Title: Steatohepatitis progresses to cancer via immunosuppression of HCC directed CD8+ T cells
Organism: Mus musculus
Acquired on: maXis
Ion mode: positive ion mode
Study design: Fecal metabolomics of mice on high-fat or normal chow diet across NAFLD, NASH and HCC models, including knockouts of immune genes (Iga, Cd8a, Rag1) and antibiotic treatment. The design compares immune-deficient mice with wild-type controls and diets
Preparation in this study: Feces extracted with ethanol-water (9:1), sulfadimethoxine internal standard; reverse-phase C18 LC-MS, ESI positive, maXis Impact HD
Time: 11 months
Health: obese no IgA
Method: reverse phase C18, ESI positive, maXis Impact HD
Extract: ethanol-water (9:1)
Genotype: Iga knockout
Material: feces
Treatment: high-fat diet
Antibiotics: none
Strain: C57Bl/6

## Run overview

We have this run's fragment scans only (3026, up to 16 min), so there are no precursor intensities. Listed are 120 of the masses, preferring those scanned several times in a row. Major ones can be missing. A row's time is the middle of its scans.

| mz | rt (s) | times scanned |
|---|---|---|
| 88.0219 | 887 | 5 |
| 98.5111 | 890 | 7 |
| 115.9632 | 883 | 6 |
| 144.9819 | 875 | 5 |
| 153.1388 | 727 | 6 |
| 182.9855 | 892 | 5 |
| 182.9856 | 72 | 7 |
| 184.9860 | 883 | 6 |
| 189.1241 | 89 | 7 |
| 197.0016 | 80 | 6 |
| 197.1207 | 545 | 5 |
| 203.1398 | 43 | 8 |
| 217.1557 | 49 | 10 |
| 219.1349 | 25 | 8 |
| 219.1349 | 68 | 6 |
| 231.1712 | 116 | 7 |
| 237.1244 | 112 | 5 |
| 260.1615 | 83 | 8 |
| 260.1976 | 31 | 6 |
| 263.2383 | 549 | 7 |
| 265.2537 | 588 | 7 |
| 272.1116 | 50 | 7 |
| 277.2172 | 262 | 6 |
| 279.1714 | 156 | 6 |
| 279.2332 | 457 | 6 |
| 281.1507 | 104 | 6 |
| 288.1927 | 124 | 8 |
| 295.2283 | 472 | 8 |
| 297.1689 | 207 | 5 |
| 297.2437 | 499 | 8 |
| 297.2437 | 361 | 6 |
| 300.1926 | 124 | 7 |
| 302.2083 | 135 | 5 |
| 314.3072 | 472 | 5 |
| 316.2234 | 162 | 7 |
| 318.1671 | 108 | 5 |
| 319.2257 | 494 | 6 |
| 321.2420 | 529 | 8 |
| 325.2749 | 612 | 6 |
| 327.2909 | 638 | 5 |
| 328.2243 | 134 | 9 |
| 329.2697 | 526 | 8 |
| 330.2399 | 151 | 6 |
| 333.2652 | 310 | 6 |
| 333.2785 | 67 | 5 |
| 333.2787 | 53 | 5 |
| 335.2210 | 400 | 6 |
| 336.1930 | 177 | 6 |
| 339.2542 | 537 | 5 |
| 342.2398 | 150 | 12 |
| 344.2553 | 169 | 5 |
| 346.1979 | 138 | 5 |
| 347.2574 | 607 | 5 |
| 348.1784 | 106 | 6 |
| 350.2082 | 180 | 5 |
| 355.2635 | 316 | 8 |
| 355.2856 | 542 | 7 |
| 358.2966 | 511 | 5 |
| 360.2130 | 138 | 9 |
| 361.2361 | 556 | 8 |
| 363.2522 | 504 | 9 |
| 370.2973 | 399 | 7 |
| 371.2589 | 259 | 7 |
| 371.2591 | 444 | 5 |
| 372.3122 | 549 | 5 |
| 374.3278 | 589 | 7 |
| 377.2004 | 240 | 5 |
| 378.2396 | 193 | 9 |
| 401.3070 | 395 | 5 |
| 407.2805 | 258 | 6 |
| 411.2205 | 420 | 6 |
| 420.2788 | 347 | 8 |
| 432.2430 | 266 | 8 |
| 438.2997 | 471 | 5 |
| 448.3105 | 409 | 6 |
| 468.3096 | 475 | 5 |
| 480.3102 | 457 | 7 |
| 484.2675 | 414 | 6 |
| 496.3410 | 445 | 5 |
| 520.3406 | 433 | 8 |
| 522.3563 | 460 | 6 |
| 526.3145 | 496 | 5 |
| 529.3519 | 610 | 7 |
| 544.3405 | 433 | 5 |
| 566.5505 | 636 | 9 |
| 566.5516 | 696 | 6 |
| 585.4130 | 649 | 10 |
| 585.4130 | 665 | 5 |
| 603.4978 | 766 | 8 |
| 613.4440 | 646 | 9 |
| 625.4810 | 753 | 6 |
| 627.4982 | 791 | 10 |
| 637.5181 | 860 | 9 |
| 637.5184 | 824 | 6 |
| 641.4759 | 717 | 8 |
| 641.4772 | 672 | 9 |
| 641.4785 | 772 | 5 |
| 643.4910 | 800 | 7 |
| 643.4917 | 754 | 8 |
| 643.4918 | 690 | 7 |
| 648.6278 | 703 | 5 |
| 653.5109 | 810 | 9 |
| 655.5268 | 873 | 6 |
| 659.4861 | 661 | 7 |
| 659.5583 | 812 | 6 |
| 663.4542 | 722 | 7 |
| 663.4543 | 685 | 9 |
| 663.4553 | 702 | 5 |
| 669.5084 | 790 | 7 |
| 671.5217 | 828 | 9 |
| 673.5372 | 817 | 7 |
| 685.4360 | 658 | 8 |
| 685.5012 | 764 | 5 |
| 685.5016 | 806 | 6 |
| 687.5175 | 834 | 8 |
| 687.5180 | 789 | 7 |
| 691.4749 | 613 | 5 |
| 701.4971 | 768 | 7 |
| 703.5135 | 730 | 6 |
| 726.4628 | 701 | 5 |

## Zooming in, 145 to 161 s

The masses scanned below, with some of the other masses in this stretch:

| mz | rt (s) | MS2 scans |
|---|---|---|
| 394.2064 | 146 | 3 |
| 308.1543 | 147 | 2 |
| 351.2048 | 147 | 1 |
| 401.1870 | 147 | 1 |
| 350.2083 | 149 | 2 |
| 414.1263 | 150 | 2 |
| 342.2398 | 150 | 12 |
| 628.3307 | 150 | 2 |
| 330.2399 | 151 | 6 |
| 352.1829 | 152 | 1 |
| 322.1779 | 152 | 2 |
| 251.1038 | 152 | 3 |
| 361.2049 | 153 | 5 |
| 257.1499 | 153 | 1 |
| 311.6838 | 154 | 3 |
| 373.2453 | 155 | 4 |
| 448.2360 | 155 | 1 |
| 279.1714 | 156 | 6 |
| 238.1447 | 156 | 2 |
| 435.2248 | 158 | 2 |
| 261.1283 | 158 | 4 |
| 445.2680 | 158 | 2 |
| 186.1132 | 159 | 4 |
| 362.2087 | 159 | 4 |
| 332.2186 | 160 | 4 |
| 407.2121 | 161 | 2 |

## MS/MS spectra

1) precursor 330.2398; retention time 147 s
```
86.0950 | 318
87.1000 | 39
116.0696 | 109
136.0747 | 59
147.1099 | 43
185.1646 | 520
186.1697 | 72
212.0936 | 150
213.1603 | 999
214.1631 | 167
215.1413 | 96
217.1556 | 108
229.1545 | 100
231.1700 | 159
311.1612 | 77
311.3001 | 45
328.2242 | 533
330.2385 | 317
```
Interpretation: Tentatively Ile-Val-Val, CCC(C)C(N)C(=O)NC(C(=O)NC(C(=O)O)C(C)C)C(C)C or a related isomer (C16H31N3O4, [M+H]+). Estimated probability 0.51.
Possible structures for C16H31N3O4 [M+H]+ (probability): Ile-Val-Val, CCC(C)C(N)C(=O)NC(C(=O)NC(C(=O)O)C(C)C)C(C)C, p=8%; Leu-Val-Val, CC(C)CC(N)C(=O)NC(C(=O)NC(C(=O)O)C(C)C)C(C)C, p=6%; something else, p=86%
Fragment ions: 116.0696 = C5H10NO2+; 136.0747 = C8H10NO+; 185.1646 = C10H21N2O+; 213.1603 = C11H21N2O2+; 217.1556 = C10H21N2O3+; 229.1545 = C11H21N2O3+; 231.1700 = C11H23N2O3+ (C5H9NO lost); 330.2385 = C16H32N3O4+ precursor

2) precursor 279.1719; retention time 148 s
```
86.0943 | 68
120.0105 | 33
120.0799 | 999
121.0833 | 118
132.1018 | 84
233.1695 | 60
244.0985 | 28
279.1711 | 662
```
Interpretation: Tentatively Phenylalanylisoleucine, CCC(C)C(NC(=O)C(N)Cc1ccccc1)C(=O)O or a related isomer (C15H22N2O3, [M+H]+). This scan alone may not settle the call. Estimated probability 0.51.
Possible structures for C15H22N2O3 [M+H]+ (probability): Phenylalanylisoleucine, CCC(C)C(NC(=O)C(N)Cc1ccccc1)C(=O)O, p=7%; H-Phe-Leu-OH, CC(C)CC(NC(=O)C(N)Cc1ccccc1)C(=O)O, p=4%; something else, p=89%
Fragment ions: 120.0799 = C8H10N+; 132.1018 = C6H14NO2+; 279.1711 = C15H23N2O3+ precursor

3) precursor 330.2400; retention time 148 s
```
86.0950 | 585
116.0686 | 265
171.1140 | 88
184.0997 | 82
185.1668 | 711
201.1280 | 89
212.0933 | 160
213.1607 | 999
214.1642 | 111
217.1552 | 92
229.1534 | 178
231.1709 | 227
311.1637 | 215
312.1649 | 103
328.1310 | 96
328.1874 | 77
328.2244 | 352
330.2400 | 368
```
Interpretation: Best ion formula, uncertain: C16H32N3O4+. This scan alone may not settle the call.

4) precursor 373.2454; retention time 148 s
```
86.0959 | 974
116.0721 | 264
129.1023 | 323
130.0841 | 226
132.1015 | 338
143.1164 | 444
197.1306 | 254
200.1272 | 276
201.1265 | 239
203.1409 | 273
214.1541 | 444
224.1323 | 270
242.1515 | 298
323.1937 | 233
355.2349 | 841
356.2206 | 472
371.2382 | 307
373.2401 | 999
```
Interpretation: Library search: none. Formula candidates: C17H33N4O5+ 0.80. Top candidate: [M+H]+ of C17H32N4O5. Under C17H33N4O5+: fragment formulas: 355.2349 C17H31N4O4+, 214.1541 C10H20N3O2+, 201.1265 C14H17O+, 200.1272 C10H18NO3+, 132.1015 C6H14NO2+, 129.1023 C6H13N2O+, 86.0959 C5H12N+. Precursor loses H2O to 355.2349.

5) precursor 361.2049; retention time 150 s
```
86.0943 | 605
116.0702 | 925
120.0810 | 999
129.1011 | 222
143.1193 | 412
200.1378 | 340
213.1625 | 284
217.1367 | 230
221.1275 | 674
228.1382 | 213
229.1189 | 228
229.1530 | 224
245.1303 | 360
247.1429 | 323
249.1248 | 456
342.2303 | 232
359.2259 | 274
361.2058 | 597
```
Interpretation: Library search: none. No formula scored well. By mass alone: 120.0810 C8H10N+, 116.0702 C5H10NO2+. Often a marker: 120.0810 (phenylalanine immonium); isomers are possible.

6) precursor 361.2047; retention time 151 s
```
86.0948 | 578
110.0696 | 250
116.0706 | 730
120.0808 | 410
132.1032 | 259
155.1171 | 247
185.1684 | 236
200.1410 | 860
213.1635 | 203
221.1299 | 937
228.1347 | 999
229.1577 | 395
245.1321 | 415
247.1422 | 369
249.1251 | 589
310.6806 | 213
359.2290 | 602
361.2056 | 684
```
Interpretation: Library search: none. No formula scored well. By mass alone: 120.0808 C8H10N+, 116.0706 C5H10NO2+. Often a marker: 120.0808 (phenylalanine immonium); isomers are possible.

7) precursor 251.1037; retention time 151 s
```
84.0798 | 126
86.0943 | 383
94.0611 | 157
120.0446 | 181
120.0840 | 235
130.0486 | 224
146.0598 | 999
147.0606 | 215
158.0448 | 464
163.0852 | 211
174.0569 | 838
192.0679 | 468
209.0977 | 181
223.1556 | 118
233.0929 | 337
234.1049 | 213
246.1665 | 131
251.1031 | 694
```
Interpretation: Ion formula C12H15N2O4+; adduct and structure open. This scan alone may not settle the call.

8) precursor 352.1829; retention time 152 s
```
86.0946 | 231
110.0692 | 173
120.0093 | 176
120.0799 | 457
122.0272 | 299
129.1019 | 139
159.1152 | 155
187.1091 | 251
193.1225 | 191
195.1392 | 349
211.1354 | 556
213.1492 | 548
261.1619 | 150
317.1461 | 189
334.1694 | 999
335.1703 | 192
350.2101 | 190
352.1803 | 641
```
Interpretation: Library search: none. No formula scored well. Precursor loses H2O + NH3 to 317.1461.

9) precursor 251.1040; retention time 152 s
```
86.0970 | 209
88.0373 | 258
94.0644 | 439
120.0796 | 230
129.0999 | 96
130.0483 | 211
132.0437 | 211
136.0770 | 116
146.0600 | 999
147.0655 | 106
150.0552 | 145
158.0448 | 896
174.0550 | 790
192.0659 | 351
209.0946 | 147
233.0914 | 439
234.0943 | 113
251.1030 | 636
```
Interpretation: Level 3: C12H14N2O4 | [M+H]+ | CC(=O)NC(CC(=O)c1ccccc1N)C(=O)O or isomer.
Fragment ions: 94.0644 = C6H8N+; 132.0437 = C8H6NO+; 146.0600 = C9H8NO+; 150.0552 = C8H8NO2+; 158.0448 = C6H8NO4+ (C6H7N lost); 174.0550 = C10H8NO2+ (C2H7NO2 lost); 192.0659 = C10H10NO3+ (C2H5NO lost); 233.0914 = C12H13N2O3+ (H2O lost); 251.1030 = C12H15N2O4+ precursor

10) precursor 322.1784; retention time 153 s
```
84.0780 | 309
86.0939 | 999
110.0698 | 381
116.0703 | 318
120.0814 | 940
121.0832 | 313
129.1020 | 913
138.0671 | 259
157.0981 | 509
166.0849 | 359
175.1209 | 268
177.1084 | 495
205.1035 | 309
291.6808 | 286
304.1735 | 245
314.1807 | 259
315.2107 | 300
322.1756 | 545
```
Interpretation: Best ion formula, uncertain: C16H24N3O4+. This scan alone may not settle the call.

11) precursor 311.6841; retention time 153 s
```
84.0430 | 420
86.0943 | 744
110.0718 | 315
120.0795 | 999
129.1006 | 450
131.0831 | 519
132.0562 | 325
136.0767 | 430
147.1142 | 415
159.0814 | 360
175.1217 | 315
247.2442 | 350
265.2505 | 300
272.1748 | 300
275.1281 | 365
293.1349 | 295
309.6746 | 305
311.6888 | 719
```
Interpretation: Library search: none. No formula scored well.

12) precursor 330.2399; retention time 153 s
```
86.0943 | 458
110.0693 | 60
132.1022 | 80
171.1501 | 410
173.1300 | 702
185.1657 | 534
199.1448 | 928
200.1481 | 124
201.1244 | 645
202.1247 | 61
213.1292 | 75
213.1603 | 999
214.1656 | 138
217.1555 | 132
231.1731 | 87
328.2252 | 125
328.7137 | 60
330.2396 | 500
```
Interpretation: Likely formula C16H31N3O4 ([M+H]+, ion C16H32N3O4+). Estimated probability 0.98.
Fragment ions: 132.1022 = C6H14NO2+; 171.1501 = C9H19N2O+; 185.1657 = C10H21N2O+; 199.1448 = C10H19N2O2+; 201.1244 = C9H17N2O3+; 213.1603 = C11H21N2O2+; 217.1555 = C10H21N2O3+; 330.2396 = C16H32N3O4+ precursor

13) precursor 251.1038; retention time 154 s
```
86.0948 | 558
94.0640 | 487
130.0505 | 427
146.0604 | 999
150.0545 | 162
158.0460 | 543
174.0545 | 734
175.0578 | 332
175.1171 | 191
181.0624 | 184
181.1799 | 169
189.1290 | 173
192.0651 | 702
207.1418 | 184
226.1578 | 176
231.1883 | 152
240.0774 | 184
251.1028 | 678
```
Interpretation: Tentatively 2-acetamido-4-(2-aminophenyl)-4-oxobutanoic acid, CC(=O)NC(CC(=O)c1ccccc1N)C(=O)O or a related isomer (C12H14N2O4, [M+H]+).

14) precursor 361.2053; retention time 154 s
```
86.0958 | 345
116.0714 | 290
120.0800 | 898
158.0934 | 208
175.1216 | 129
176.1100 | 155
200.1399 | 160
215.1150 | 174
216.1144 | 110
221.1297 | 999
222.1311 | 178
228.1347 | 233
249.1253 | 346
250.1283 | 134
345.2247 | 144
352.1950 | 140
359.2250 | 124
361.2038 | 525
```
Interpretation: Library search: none. No formula scored well. By mass alone: 116.0714 C5H10NO2+, 86.0958 C5H12N+. Often a marker: 86.0958 (leucine or isoleucine immonium); isomers are possible.

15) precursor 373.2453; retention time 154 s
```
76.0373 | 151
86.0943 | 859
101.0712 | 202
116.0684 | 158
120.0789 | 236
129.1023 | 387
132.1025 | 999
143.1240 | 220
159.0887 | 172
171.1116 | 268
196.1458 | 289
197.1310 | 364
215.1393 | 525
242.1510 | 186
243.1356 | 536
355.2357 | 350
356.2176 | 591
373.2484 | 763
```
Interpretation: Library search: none. No formula scored well. Precursor loses NH3 to 356.2176, H2O to 355.2357. By mass alone: 132.1025 C6H14NO2+, 101.0712 C4H9N2O+.

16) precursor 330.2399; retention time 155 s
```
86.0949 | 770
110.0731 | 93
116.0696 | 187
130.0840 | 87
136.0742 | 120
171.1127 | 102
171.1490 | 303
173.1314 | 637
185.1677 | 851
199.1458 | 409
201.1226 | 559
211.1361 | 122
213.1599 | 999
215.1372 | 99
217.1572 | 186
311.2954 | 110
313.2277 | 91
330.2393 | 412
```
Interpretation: Likely formula C16H31N3O4 ([M+H]+, ion C16H32N3O4+). Estimated probability 0.93.
Fragment ions: 116.0696 = C5H10NO2+; 171.1127 = C8H15N2O2+; 171.1490 = C9H19N2O+; 173.1314 = C13H17+; 201.1226 = C9H17N2O3+; 211.1361 = C15H17N+•; 213.1599 = C11H21N2O2+; 217.1572 = C13H19N3+•; 330.2393 = C16H32N3O4+ precursor

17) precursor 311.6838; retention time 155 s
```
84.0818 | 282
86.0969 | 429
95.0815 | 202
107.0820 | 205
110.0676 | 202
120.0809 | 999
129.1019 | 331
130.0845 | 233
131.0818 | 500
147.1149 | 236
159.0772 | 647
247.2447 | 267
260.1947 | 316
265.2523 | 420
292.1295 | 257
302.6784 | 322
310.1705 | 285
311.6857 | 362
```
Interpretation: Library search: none. No formula scored well. By mass alone: 86.0969 C5H12N+, 84.0818 C5H10N+. Often a marker: 86.0969 (leucine or isoleucine immonium), 84.0818 (lysine or pipecolate immonium); isomers are possible.

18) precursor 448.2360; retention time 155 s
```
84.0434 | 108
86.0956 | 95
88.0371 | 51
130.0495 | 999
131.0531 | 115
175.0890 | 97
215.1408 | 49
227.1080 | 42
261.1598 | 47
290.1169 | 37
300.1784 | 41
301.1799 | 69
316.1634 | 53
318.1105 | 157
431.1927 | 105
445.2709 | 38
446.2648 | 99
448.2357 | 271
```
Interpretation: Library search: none. No formula scored well. By mass alone: 130.0495 C5H8NO3+, 86.0956 C5H12N+.

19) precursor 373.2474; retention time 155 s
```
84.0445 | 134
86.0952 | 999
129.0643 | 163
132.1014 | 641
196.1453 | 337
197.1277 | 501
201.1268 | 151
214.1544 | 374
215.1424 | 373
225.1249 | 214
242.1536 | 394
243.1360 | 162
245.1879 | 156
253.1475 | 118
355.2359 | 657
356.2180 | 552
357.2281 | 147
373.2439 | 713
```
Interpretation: Ion formula C17H33N4O5+; adduct and structure open. Estimated probability 1.00.
Fragment ions: 84.0445 = C4H6NO+; 132.1014 = C6H14NO2+; 196.1453 = C10H18N3O+; 197.1277 = C10H17N2O2+; 201.1268 = C14H17O+; 214.1544 = C10H20N3O2+; 215.1424 = C15H19O+; 225.1249 = C11H17N2O3+; 242.1536 = C16H20NO+; 243.1360 = C14H17N3O+•; 245.1879 = C15H23N3+•; 355.2359 = C17H31N4O4+ (H2O lost); 356.2180 = C17H30N3O5+ (NH3 lost); 357.2281 = C17H31N3O5+•; 373.2439 = C17H33N4O5+ precursor

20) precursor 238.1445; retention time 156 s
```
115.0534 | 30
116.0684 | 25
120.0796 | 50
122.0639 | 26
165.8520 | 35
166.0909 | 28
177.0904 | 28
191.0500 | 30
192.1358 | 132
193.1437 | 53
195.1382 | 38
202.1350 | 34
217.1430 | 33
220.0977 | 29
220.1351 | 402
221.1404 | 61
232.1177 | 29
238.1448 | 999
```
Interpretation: Ion formula C13H20NO3+; adduct and structure open.

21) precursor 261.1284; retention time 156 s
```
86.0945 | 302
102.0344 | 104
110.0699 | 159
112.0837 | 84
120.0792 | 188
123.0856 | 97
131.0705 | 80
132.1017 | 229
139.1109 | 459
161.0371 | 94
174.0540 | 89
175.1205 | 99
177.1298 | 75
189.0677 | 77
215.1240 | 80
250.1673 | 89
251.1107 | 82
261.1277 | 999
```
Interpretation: Best ion formula, uncertain: C11H21N2O3S+. This scan alone may not settle the call.

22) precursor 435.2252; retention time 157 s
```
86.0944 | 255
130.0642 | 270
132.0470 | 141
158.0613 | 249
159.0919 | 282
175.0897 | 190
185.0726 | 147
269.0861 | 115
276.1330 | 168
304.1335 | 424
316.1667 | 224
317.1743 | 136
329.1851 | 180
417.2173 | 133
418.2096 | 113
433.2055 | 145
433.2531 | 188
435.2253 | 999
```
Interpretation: Best ion formula, uncertain: C21H31N4O6+. This ion alone may not settle the call.

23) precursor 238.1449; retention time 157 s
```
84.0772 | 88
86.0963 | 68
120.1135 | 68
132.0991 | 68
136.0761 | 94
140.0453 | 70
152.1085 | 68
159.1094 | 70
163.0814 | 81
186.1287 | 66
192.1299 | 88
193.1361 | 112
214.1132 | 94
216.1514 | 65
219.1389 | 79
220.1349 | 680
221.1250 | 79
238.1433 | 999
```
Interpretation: Best ion formula, uncertain: C13H20NO3+.

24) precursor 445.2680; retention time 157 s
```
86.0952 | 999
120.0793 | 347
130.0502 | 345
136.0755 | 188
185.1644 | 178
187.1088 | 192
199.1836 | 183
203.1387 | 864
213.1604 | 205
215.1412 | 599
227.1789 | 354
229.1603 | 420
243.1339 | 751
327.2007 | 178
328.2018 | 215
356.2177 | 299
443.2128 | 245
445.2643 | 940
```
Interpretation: Likely formula C20H36N4O7 ([M+H]+, ion C20H37N4O7+). Estimated probability 0.92.
Fragment ions: 130.0502 = C5H8NO3+; 136.0755 = C8H10NO+; 185.1644 = C10H21N2O+; 187.1088 = C8H15N2O3+; 203.1387 = C9H19N2O3+; 213.1604 = C11H21N2O2+; 215.1412 = C13H17N3+•; 227.1789 = C17H23+; 229.1603 = C16H21O+; 243.1339 = C11H19N2O4+; 328.2018 = C19H26N3O2+; 356.2177 = C17H30N3O5+ (C3H7NO2 lost); 445.2643 = C20H37N4O7+ precursor

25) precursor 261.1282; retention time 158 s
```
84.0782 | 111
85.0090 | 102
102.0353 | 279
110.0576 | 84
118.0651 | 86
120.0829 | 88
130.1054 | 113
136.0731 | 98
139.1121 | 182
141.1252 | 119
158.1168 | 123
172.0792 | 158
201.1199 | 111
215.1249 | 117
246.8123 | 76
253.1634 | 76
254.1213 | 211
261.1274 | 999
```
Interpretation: Best ion formula, uncertain: C11H21N2O3S+. This scan alone may not settle the call.

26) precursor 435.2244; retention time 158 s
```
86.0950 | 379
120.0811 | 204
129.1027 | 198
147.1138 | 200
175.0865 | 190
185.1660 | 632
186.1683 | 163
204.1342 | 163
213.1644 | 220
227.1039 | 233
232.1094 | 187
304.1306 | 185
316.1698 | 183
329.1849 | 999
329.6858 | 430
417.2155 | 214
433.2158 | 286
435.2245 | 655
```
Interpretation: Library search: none. No formula scored well. By mass alone: 129.1027 C6H13N2O+, 120.0811 C8H10N+. Often a marker: 120.0811 (phenylalanine immonium); isomers are possible.

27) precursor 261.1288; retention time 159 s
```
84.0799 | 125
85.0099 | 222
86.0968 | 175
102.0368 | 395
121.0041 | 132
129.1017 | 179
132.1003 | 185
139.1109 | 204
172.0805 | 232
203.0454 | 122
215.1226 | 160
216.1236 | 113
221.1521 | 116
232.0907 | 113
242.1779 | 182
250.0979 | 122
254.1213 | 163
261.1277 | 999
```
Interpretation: Best ion formula, uncertain: C11H21N2O3S+. This scan alone may not settle the call.

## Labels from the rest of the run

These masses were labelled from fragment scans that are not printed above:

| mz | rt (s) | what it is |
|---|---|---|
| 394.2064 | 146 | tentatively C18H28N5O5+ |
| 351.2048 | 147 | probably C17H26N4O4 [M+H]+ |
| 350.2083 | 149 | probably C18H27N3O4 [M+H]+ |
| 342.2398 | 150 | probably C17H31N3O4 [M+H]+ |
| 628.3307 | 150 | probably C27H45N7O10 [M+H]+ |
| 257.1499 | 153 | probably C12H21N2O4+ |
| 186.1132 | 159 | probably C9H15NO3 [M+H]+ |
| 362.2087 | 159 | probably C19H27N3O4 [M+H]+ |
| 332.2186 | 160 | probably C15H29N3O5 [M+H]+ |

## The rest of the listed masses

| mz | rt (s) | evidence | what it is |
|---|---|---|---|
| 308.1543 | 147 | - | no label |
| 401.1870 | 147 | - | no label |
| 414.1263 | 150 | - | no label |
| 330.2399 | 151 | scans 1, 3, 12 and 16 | tentatively Ile-Val-Val or an isomer, C16H31N3O4 [M+H]+ |
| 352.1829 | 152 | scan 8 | no label |
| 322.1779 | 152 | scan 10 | tentatively C16H24N3O4+ |
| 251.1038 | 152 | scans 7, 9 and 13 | tentatively CC(=O)NC(CC(=O)c1ccccc1N)C(=O)O or an isomer, C12H14N2O4 [M+H]+ |
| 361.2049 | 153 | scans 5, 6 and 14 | no label |
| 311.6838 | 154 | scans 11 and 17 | no label |
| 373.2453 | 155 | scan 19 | C17H33N4O5+ |
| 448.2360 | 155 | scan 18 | no label |
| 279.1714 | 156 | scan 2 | tentatively Phenylalanylisoleucine or an isomer, C15H22N2O3 [M+H]+ |
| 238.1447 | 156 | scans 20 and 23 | probably C13H20NO3+ |
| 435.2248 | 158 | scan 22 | tentatively C21H31N4O6+ |
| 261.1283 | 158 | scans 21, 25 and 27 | tentatively C11H21N2O3S+ |
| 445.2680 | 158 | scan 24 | probably C20H36N4O7 [M+H]+ |
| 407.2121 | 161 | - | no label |